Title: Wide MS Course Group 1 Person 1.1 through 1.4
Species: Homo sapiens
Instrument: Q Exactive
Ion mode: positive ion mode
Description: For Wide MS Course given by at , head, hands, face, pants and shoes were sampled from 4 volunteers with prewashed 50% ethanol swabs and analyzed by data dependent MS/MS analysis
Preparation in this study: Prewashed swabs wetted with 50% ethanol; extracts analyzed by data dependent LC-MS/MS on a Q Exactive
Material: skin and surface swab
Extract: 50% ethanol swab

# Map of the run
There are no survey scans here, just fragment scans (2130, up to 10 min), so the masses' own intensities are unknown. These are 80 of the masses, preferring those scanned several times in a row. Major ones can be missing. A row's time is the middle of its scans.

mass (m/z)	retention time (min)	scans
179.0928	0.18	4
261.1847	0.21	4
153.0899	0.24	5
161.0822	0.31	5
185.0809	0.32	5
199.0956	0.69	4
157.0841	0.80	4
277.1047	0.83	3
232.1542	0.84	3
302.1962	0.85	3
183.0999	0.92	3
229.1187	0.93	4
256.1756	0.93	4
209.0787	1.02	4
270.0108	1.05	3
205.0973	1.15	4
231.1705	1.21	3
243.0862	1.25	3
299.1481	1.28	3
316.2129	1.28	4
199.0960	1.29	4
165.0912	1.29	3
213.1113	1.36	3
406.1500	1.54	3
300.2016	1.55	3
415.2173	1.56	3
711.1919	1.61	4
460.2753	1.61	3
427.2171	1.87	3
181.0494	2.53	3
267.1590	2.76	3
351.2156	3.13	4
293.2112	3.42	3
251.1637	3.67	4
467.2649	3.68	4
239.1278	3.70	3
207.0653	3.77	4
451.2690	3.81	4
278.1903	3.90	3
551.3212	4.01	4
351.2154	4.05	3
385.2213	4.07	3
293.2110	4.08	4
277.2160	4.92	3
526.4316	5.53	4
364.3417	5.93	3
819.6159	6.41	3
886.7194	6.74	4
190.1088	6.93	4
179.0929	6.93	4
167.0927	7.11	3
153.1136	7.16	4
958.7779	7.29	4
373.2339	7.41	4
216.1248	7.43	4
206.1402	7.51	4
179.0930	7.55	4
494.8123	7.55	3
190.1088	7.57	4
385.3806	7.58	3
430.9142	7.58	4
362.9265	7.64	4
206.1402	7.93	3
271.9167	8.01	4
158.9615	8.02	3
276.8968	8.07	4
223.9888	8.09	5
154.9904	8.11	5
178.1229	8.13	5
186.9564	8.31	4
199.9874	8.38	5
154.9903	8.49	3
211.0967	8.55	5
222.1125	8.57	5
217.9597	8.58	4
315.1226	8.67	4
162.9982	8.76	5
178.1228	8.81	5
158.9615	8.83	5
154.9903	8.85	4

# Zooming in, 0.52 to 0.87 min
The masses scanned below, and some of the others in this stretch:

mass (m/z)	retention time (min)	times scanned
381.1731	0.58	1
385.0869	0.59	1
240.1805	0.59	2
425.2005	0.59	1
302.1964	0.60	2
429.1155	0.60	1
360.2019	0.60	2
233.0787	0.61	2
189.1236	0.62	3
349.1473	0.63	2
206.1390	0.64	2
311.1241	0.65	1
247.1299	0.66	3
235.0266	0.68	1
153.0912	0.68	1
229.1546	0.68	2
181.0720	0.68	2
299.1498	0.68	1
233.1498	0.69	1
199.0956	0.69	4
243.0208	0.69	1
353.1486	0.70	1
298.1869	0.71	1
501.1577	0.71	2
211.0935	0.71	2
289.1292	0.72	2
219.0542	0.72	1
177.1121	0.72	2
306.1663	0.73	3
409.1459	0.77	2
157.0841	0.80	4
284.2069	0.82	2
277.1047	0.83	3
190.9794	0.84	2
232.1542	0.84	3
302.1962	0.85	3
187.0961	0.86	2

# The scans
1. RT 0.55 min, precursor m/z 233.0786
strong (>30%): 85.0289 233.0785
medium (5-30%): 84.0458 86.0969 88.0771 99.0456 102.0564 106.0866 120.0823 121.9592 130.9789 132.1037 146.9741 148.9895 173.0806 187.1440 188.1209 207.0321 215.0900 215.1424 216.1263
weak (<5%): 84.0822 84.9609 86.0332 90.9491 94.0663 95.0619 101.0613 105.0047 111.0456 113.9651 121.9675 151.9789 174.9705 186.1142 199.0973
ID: Fragments with one fitting formula: 106.0866 C4H12NO2+, 86.0969 C5H12N+, 85.0289 C4H5O2+.

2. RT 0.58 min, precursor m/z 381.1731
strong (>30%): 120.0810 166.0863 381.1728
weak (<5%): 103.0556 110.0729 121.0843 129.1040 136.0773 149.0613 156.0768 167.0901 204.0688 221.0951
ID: Fragments with one fitting formula: 156.0768 C6H10N3O2+, 120.0810 C8H10N+.

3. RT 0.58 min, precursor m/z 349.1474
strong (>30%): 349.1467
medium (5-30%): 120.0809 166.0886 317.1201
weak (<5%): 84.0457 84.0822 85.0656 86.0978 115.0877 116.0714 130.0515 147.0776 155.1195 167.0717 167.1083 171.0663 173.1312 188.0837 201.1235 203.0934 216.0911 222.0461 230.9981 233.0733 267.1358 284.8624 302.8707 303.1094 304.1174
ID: Fragments with one fitting formula: 120.0809 C8H10N+, 116.0714 C5H10NO2+, 85.0656 C5H9O+.

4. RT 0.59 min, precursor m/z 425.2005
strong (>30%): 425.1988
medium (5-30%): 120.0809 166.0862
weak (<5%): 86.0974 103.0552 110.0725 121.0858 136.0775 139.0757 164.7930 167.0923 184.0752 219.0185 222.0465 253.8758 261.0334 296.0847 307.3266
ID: Fragments with one fitting formula: 120.0809 C8H10N+. Formula candidates: C23H29N4O2S+, score 0.29.

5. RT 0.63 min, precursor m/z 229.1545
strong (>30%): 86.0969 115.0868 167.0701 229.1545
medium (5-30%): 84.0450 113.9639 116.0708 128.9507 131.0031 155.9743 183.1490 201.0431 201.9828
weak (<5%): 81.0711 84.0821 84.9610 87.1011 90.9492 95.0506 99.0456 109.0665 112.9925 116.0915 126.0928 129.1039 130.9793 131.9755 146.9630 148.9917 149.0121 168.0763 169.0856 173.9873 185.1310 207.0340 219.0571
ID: C11H21N2O3+; most likely C11H20N2O3 as [M+H]+. No structure assigned. (p = 0.90) Class: Carboxylic acids and derivatives. A better scan would help confirm this.

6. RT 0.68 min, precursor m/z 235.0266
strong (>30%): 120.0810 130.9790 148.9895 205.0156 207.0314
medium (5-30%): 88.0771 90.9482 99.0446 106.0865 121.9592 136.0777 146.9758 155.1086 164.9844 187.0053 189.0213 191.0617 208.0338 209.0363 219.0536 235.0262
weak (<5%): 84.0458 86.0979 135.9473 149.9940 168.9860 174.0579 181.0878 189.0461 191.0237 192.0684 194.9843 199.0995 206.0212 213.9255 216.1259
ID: Reads as iron adduct ion (FeC7H15O5+). (p = 0.87)

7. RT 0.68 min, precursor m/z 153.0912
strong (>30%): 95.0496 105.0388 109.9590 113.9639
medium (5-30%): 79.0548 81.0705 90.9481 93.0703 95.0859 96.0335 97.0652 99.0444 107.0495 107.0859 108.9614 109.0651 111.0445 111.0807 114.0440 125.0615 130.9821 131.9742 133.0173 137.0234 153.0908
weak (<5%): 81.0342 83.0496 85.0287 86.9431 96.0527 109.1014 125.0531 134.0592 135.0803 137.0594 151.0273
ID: Neutral losses: C2H2O to 111.0807, C3H6 to 111.0445, C2H4O2 to 93.0703. Assigned product ions: 111.0807 C7H11O+, 95.0496 C6H7O+. C9H13O2+; most likely C9H12O2 as [M+H]+. No structure assigned. Some main peaks are unassigned, so the spectrum may be mixed.

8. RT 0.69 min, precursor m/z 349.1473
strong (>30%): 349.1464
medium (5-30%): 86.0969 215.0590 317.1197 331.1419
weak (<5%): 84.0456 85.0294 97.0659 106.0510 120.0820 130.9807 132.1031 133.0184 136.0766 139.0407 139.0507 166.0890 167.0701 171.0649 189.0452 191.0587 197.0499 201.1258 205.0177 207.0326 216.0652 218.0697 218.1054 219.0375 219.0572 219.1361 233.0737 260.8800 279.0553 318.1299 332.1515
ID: Fragments with one fitting formula: 139.0507 C6H7N2O2+, 136.0766 C8H10NO+, 86.0969 C5H12N+.

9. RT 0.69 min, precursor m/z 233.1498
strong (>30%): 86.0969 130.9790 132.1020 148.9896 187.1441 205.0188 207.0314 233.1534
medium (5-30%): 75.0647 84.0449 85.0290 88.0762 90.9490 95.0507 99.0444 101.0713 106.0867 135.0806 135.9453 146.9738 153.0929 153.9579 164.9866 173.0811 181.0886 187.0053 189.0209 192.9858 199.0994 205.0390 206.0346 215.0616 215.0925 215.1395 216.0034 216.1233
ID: Neutral losses: CH2O2 to 187.1441. C10H21N2O4+; most likely C10H20N2O4 as [M+H]+. No structure assigned. Some main peaks are unassigned, so the spectrum may be mixed.

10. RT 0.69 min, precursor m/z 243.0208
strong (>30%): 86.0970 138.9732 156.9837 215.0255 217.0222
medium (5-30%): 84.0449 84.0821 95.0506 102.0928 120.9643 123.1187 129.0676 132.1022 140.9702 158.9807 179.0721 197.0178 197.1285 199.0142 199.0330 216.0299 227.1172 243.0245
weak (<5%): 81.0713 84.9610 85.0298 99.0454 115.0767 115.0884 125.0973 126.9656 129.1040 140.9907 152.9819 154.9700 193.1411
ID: Neutral losses: CO to 215.0255. Fragments with one fitting formula: 84.0449 C4H6NO+.

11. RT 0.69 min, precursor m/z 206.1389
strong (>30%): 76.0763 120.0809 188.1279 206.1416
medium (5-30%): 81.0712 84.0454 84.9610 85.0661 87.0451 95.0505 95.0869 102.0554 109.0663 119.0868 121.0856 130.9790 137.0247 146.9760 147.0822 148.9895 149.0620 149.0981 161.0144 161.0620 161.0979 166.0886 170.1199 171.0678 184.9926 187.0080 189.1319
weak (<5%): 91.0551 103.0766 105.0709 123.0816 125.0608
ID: Neutral losses: H2O to 188.1279. Formula candidates: C9H20NO4+, score 0.91. Under C9H20NO4+: assigned ions: 188.1279 C9H18NO3+, 120.0809 C8H10N+, 102.0554 C4H8NO2+, 76.0763 C3H10NO+. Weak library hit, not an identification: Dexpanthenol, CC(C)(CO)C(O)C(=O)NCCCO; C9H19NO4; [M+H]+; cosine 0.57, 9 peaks.

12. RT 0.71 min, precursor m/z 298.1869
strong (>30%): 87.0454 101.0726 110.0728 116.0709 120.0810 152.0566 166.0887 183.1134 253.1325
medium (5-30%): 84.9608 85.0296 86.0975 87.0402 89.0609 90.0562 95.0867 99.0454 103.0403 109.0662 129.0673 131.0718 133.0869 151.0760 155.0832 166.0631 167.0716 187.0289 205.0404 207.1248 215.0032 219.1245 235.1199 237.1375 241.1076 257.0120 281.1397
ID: Neutral losses: C3H9NO2 to 207.1248.

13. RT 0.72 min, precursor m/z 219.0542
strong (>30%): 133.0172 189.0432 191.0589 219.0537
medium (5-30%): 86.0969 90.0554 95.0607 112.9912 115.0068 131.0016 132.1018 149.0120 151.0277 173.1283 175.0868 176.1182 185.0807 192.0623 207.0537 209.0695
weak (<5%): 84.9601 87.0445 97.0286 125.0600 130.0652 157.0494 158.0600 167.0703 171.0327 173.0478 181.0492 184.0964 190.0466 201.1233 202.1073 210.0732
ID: Reads as iron adduct ion (FeC5H15N4O2+). A better scan would help confirm this. (p = 0.87)

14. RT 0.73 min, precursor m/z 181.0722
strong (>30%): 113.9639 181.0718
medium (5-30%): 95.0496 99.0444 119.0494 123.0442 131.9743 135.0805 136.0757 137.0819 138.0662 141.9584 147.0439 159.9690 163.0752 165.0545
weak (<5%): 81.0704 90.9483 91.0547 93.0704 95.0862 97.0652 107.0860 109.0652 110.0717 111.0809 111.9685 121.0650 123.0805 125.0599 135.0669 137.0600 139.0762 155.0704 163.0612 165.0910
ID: Neutral losses: HNCO to 138.0662. Peaks explained: 163.0612 C7H7N4O+, 138.0662 C6H8N3O+, 135.0669 C6H7N4+, 110.0717 C5H8N3+, 99.0444 C5H7O2+. Best ion formula, uncertain: C7H9N4O2+.

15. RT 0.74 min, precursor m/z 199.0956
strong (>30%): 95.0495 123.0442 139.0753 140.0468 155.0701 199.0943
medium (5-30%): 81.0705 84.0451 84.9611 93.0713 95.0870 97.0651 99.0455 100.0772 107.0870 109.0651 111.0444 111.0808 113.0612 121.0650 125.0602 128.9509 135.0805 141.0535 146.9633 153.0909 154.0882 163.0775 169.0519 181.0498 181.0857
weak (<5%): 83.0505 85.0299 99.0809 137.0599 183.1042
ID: Neutral losses: H2O to 181.0857, CH2O2 to 153.0909, C2H4O2 to 139.0753, CH2O2 + H2O to 135.0805. C10H15O4+; most likely C10H14O4 as [M+H]+. No structure assigned. A better scan would help confirm this. (p = 0.78)

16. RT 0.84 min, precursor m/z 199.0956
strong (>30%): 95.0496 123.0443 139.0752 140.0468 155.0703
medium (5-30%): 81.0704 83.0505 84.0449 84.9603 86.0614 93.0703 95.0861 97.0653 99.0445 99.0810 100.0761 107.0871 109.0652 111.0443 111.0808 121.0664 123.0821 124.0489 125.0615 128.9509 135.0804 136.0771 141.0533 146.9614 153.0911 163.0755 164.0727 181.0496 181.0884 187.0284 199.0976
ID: Neutral losses: 2 H2O to 163.0755, CH2O2 to 153.0911, C2H4O2 to 139.0752, CH2O2 + H2O to 135.0804. C10H15O4+; most likely C10H14O4 as [M+H]+. No structure assigned. A better scan would help confirm this. (p = 0.77)

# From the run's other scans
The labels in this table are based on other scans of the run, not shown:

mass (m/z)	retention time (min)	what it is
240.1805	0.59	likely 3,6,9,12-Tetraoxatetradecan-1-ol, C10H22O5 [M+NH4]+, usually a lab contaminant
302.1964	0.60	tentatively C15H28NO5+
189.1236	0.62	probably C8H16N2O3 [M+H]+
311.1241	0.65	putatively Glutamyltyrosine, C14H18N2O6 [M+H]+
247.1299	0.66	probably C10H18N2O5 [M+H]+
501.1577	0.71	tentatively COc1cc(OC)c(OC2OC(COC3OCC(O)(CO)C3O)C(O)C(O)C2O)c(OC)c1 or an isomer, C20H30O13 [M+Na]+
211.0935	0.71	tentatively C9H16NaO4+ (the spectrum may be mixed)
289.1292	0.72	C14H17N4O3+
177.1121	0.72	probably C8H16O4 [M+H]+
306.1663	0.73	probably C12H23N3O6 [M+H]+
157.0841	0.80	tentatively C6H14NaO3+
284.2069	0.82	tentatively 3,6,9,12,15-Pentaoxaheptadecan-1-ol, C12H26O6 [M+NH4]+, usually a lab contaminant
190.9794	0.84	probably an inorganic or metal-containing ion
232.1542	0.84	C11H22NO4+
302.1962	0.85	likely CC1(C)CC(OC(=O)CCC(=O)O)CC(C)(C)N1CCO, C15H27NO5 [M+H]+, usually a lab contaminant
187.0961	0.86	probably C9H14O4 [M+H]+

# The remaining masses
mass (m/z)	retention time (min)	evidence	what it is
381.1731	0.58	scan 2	not assigned
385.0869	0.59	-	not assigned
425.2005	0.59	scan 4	not assigned
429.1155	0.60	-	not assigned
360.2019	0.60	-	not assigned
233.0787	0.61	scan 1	not assigned
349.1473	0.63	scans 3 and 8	not assigned
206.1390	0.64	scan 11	not assigned
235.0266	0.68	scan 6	probably an iron adduct ion
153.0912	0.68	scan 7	probably C9H12O2 [M+H]+ (the spectrum may be mixed)
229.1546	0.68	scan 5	probably C11H20N2O3 [M+H]+
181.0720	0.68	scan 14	tentatively C7H9N4O2+
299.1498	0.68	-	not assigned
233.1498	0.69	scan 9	probably C10H20N2O4 [M+H]+ (the spectrum may be mixed)
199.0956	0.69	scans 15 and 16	probably C10H14O4 [M+H]+
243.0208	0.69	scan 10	not assigned
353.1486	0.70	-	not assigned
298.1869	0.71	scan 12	not assigned
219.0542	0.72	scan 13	probably an iron adduct ion
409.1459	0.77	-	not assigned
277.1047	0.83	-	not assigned